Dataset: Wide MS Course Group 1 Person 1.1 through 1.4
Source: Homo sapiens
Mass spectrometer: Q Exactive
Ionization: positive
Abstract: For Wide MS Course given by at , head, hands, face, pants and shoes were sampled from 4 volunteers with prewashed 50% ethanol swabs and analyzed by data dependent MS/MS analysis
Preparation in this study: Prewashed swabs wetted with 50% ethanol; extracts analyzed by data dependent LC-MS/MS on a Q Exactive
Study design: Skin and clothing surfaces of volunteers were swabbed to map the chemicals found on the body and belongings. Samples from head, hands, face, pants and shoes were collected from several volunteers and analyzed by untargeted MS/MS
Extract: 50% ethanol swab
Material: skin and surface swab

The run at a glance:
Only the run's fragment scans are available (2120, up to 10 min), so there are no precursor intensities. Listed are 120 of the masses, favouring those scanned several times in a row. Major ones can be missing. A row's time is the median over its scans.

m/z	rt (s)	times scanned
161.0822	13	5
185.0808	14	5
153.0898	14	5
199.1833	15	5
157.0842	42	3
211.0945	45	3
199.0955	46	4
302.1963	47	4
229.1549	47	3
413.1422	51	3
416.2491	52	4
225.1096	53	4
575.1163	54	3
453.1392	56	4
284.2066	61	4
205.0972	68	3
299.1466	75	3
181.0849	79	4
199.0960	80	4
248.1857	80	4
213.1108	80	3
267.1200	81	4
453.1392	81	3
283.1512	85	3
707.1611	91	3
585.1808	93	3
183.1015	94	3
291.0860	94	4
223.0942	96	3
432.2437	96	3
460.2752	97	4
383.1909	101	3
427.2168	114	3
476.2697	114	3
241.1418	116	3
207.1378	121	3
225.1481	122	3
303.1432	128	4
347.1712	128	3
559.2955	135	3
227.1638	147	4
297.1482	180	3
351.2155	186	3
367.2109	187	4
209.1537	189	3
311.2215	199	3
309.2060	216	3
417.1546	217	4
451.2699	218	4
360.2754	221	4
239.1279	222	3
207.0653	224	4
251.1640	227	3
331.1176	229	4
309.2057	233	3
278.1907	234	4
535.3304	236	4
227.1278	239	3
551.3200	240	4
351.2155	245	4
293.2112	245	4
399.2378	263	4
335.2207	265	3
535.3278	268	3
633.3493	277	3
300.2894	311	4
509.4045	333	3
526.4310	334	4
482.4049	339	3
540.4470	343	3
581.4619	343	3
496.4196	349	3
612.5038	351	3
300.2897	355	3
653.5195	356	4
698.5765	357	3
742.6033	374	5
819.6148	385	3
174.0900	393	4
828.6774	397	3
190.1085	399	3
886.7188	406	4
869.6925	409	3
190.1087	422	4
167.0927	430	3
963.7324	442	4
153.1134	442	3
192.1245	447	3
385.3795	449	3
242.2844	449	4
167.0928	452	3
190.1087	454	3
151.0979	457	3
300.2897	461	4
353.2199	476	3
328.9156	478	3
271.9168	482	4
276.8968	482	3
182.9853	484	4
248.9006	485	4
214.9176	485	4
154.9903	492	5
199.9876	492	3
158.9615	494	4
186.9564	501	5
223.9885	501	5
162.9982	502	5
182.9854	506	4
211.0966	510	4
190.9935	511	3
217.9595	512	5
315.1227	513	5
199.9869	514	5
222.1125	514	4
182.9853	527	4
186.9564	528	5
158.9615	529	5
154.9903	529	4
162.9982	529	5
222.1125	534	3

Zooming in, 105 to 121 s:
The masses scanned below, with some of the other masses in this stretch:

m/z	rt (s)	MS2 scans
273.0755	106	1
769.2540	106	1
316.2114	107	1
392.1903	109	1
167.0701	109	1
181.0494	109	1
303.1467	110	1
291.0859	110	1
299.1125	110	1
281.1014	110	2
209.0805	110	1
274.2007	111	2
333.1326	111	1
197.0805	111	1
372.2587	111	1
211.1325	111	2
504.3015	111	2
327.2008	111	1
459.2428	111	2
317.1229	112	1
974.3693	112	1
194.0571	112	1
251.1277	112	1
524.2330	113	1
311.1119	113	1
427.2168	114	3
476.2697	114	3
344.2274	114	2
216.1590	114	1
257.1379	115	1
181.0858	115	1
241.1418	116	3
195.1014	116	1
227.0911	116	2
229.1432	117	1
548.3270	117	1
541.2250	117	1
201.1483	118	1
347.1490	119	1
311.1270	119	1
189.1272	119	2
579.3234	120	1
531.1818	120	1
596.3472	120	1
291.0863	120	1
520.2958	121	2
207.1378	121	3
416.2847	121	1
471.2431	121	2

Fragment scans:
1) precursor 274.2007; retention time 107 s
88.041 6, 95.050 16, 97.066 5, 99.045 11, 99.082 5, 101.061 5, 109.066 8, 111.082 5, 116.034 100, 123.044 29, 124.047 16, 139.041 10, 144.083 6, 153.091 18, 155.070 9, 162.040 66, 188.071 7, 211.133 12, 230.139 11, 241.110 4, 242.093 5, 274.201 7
Best ion formula, uncertain: C14H28NO4+. This scan alone may not settle the call.

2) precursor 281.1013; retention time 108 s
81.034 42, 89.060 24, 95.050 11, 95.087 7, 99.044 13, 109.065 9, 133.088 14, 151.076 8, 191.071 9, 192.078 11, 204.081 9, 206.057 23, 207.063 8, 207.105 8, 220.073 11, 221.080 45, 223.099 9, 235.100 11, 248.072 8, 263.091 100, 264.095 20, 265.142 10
Assigned ions: 263.091 C14H15O5+, 221.080 C12H13O4+, 81.034 C5H5O+. C14H17O6+; most likely C14H16O6 as [M+H]+. No structure assigned.

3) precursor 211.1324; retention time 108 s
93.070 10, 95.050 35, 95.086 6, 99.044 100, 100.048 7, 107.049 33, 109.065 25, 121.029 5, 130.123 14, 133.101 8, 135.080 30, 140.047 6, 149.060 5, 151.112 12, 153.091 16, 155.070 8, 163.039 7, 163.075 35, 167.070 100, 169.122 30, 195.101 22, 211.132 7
Composition C12H19O3+; not identified further.

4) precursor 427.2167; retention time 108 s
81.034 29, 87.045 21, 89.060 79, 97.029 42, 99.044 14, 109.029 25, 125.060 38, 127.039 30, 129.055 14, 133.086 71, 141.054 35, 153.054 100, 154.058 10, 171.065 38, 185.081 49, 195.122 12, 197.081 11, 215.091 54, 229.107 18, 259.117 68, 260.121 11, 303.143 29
Fragments: 215.091 C10H15O5+, 185.081 C9H13O4+, 153.054 C8H9O3+, 133.086 C6H13O3+, 97.029 C5H5O2+, 89.060 C4H9O2+. C18H35O11+; most likely C18H34O11 as [M+H]+. No structure assigned.

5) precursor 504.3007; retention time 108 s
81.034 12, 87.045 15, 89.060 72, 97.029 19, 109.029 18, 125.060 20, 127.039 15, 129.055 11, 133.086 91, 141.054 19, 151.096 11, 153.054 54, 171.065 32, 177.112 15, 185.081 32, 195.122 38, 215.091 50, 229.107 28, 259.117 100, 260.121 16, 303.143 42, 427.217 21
Fragment formulas: 259.117 C12H19O6+, 133.086 C6H13O3+. C21H46NO12+; most likely C21H42O12 as [M+NH4]+. No structure assigned.

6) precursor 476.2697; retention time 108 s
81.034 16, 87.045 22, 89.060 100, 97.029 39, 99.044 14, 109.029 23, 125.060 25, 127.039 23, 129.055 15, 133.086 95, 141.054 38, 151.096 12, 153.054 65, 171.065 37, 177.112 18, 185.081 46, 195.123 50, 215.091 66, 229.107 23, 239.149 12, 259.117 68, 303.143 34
C19H42NO12+; most likely C19H38O12 as [M+NH4]+. No structure assigned.

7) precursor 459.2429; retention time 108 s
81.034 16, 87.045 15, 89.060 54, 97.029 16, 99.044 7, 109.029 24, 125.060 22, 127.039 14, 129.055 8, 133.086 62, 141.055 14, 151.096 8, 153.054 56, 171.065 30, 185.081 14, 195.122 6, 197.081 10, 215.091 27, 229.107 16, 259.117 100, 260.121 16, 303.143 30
Appears at about the same time as scan 6, and together they fit one molecule, C19H38O12, as [M+NH4]+ there and [M+H]+ here. That would make the ion C19H39O12+.

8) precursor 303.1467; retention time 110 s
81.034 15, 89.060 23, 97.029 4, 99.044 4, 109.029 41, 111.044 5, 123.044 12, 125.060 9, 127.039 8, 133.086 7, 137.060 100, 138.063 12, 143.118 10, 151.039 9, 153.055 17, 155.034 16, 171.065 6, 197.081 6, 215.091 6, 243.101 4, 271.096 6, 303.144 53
Ranked ion formulas (unconfirmed): C13H24N2O4P+ 0.25. Fragments with one fitting formula: 125.060 C7H9O2+, 123.044 C7H7O2+, 109.029 C6H5O2+, 89.060 C4H9O2+, 81.034 C5H5O+.

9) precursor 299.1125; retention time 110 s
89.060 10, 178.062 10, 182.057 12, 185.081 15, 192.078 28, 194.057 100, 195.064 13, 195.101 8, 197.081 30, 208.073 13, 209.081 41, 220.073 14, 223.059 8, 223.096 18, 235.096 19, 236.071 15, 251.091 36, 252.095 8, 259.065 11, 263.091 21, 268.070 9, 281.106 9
Composition C14H19O7+; not identified further.

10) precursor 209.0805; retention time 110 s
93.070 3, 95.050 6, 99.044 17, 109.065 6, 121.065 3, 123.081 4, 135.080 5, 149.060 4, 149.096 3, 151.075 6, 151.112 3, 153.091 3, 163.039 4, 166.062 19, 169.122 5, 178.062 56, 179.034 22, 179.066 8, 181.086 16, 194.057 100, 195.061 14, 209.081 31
Peaks explained: 179.034 C9H7O4+, 99.044 C5H7O2+. Best ion formula, uncertain: C11H13O4+.

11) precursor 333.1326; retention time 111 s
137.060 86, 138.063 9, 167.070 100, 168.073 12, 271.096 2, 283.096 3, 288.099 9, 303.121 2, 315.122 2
Fragments: 167.070 C9H11O3+, 137.060 C8H9O2+. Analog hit: Epiafzelechin Trimethyl Ether | COc1ccc(C2Oc3cc(OC)cc(OC)c3CC2O)cc1 | [M+H]+ | delta +15.9949 | +O. Ion C18H21O6+, neutral C18H20O6. Most simply an extra oxygen (hydroxylated or oxidized form), position undetermined. The link is tentative.

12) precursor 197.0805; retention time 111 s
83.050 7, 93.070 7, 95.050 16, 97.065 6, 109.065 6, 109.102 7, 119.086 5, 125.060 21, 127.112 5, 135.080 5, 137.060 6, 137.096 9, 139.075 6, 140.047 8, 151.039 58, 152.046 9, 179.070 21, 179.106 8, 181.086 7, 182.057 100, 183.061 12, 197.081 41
Fragment formulas: 179.070 C10H11O3+, 151.039 C8H7O3+, 125.060 C7H9O2+, 95.050 C6H7O+. Composition C10H13O4+; not identified further.

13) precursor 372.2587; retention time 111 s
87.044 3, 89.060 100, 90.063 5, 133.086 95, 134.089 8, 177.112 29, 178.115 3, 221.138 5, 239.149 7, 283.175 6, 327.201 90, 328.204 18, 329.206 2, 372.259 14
C16H38NO8+; most likely C16H34O8 as [M+NH4]+. No structure assigned. Likely class: Organooxygen compounds.
Ranked candidates for C16H34O8 [M+NH4]+: CCOCCOCCOCCOCCOCCOCCOCCO 20% | something else 80%

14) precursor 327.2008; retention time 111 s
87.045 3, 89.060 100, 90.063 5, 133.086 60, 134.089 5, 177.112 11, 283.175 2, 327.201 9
Assigned product ions: 177.112 C8H17O4+, 133.086 C6H13O3+, 89.060 C4H9O2+. Composition C14H31O8+; not identified further.

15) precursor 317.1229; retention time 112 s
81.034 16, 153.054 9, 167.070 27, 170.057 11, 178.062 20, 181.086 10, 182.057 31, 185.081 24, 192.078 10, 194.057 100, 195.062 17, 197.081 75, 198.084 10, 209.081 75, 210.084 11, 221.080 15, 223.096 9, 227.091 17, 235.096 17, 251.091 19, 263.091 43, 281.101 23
Fragments: 263.091 C14H15O5+, 209.081 C11H13O4+, 197.081 C10H13O4+. C14H21O8+; most likely C14H20O8 as [M+H]+. No structure assigned.

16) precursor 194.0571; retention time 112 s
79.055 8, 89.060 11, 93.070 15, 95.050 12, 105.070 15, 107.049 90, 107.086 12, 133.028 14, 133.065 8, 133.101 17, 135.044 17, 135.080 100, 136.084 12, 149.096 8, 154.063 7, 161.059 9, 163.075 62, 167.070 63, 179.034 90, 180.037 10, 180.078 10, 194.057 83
Fragments with one fitting formula: 95.050 C6H7O+, 89.060 C4H9O2+, 79.055 C6H7+.

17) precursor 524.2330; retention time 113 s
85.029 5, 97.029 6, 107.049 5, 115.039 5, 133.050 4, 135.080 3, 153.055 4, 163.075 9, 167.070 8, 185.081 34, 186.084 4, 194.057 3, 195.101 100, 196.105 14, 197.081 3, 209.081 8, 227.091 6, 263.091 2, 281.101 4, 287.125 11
C22H38NO13+; most likely C22H34O13 as [M+NH4]+. No structure assigned.

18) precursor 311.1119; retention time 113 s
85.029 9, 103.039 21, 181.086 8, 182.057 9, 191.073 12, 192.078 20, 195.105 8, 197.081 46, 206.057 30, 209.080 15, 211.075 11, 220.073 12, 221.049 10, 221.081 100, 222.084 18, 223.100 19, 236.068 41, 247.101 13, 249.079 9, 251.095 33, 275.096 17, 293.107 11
Composition C15H19O7+; not identified further.

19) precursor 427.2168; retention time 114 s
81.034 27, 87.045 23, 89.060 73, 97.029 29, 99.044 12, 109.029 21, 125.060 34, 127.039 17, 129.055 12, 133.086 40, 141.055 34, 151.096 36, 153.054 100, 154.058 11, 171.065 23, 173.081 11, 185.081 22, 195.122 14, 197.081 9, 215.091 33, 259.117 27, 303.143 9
Assigned product ions: 153.054 C8H9O3+, 89.060 C4H9O2+. C18H35O11+; most likely C18H34O11 as [M+H]+. No structure assigned.

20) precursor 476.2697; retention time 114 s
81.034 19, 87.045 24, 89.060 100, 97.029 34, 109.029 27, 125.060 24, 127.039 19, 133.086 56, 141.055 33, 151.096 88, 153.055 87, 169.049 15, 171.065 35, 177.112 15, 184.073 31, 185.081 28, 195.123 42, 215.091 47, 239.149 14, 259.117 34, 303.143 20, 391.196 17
Fragments with one fitting formula: 141.055 C7H9O3+, 133.086 C6H13O3+, 109.029 C6H5O2+, 97.029 C5H5O2+, 89.060 C4H9O2+.

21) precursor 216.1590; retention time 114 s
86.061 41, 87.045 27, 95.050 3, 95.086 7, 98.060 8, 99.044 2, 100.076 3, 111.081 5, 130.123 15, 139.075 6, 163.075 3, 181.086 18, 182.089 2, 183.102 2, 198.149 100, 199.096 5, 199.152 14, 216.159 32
C11H22NO3+; most likely C11H21NO3 as [M+H]+. No structure assigned.

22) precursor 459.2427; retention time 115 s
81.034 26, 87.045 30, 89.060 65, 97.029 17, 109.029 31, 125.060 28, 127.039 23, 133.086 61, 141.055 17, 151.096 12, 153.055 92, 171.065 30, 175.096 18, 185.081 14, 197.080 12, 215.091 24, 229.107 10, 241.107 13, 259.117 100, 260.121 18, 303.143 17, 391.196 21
Appears at about the same time as scan 6, and together they fit one molecule, C19H38O12, as [M+NH4]+ there and [M+H]+ here. Without that clue: Fragments with one fitting formula: 133.086 C6H13O3+, 125.060 C7H9O2+, 109.029 C6H5O2+, 89.060 C4H9O2+, 87.045 C4H7O2+.

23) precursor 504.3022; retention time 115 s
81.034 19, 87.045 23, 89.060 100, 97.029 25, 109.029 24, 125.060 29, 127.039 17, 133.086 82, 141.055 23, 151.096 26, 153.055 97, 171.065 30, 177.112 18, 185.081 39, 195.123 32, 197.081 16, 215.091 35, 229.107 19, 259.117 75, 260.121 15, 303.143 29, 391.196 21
Fragment formulas: 153.055 C8H9O3+, 133.086 C6H13O3+, 89.060 C4H9O2+. C21H46NO12+; most likely C21H42O12 as [M+NH4]+. No structure assigned.

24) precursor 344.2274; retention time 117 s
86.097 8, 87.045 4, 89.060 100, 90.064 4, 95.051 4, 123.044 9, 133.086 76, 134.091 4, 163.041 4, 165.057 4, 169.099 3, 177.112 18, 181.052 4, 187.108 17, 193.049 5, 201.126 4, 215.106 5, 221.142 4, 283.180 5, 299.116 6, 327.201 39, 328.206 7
[M+NH4]+ of C14H30O8: heptaethylene glycol, OCCOCCOCCOCCOCCOCCOCCO.
Ranked candidates for C14H30O8 [M+NH4]+: heptaethylene glycol, OCCOCCOCCOCCOCCOCCOCCO 92% | something else 8%

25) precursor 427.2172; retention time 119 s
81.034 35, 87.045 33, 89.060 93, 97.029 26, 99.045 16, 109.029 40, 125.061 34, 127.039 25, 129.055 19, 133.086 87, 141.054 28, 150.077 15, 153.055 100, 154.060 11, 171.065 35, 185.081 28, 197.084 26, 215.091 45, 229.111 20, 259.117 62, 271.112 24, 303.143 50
C18H35O11+; most likely C18H34O11 as [M+H]+. No structure assigned.

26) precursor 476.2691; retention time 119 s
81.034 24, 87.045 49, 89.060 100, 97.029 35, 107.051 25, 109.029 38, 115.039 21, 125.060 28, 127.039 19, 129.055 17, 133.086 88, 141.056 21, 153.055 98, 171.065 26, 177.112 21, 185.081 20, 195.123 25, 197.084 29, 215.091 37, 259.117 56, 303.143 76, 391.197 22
Best ion formula, uncertain: C19H42NO12+. This scan alone may not settle the call.

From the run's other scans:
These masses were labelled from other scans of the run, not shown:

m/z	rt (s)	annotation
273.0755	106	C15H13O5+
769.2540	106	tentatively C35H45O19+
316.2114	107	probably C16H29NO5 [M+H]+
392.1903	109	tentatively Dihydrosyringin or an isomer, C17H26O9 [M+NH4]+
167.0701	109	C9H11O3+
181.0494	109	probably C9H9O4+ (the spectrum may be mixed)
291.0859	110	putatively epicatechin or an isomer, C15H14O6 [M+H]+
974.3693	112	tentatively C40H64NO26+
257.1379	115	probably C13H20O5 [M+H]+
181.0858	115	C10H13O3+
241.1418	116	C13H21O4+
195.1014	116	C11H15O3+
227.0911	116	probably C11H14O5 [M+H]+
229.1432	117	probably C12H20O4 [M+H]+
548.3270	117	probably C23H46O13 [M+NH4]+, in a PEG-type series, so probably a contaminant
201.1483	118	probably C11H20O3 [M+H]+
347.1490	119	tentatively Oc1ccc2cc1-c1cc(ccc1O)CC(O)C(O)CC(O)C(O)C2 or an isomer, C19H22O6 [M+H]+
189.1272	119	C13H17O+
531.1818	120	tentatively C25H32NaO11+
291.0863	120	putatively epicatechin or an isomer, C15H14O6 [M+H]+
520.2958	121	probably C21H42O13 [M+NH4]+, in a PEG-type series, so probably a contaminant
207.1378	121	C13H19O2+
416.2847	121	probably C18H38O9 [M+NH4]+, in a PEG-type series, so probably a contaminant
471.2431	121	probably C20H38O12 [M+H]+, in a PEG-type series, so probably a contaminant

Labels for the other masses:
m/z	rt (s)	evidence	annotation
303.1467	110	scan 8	unknown
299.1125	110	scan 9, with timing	probably [M+H-H2O]+ of the molecule that gives 317.1229 (C14H20O8)
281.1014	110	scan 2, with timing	probably [M+H-2H2O]+ of the molecule that gives 317.1229 (C14H20O8)
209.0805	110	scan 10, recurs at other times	tentatively C11H13O4+ (perhaps background, or a peak's tail)
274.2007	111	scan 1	tentatively C14H28NO4+
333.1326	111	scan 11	probably C18H20O6 [M+H]+
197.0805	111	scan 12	C10H13O4+
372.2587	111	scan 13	probably C16H34O8 [M+NH4]+, in a PEG-type series, so probably a contaminant
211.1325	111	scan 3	C12H19O3+
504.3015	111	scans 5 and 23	probably C21H42O12 [M+NH4]+, in a PEG-type series, so probably a contaminant
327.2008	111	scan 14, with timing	probably [M+H]+ of the molecule that gives 344.2274 (heptaethylene glycol), usually a lab contaminant
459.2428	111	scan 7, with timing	probably [M+H]+ of the molecule that gives 476.2697 (C19H38O12), in a PEG-type series, so probably a contaminant
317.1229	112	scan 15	probably C14H20O8 [M+H]+
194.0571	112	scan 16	unknown
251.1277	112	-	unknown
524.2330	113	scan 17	probably C22H34O13 [M+NH4]+
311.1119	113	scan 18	C15H19O7+
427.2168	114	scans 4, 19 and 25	probably C18H34O11 [M+H]+, in a PEG-type series, so probably a contaminant
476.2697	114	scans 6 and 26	probably C19H38O12 [M+NH4]+, in a PEG-type series, so probably a contaminant
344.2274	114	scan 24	heptaethylene glycol, C14H30O8 [M+NH4]+, usually a lab contaminant
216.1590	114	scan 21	probably C11H21NO3 [M+H]+
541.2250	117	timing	probably [M+K]+ of the molecule that gives 520.2958 (C21H42O13), in a PEG-type series, so probably a contaminant
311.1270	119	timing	probably [M+H-2H2O]+ of the molecule that gives 347.1490 (tentatively Oc1ccc2cc1-c1cc(ccc1O)CC(O)C(O)CC(O)C(O)C2 or an isomer)
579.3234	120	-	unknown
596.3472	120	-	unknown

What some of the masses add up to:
- At 112 s, 3 masses probably come from one molecule, C14H20O8: 317.1229 [M+H]+, 299.1125 [M+H-H2O]+ and 281.1014 [M+H-2H2O]+.
- At 114 s, 2 masses probably come from one molecule, C19H38O12, in a PEG-type series, so probably a contaminant: 476.2697 [M+NH4]+ and 459.2428 [M+H]+.
- At 114 s, 2 masses probably come from one molecule, heptaethylene glycol (C14H30O8), usually a lab contaminant: 344.2274 [M+NH4]+ and 327.2008 [M+H]+.
- At 119 s, 2 masses probably come from one molecule, tentatively Oc1ccc2cc1-c1cc(ccc1O)CC(O)C(O)CC(O)C(O)C2 or an isomer (C19H22O6): 347.1490 [M+H]+ and 311.1270 [M+H-2H2O]+.
- At 121 s, 2 masses probably come from one molecule, C21H42O13, in a PEG-type series, so probably a contaminant: 520.2958 [M+NH4]+ and 541.2250 [M+K]+.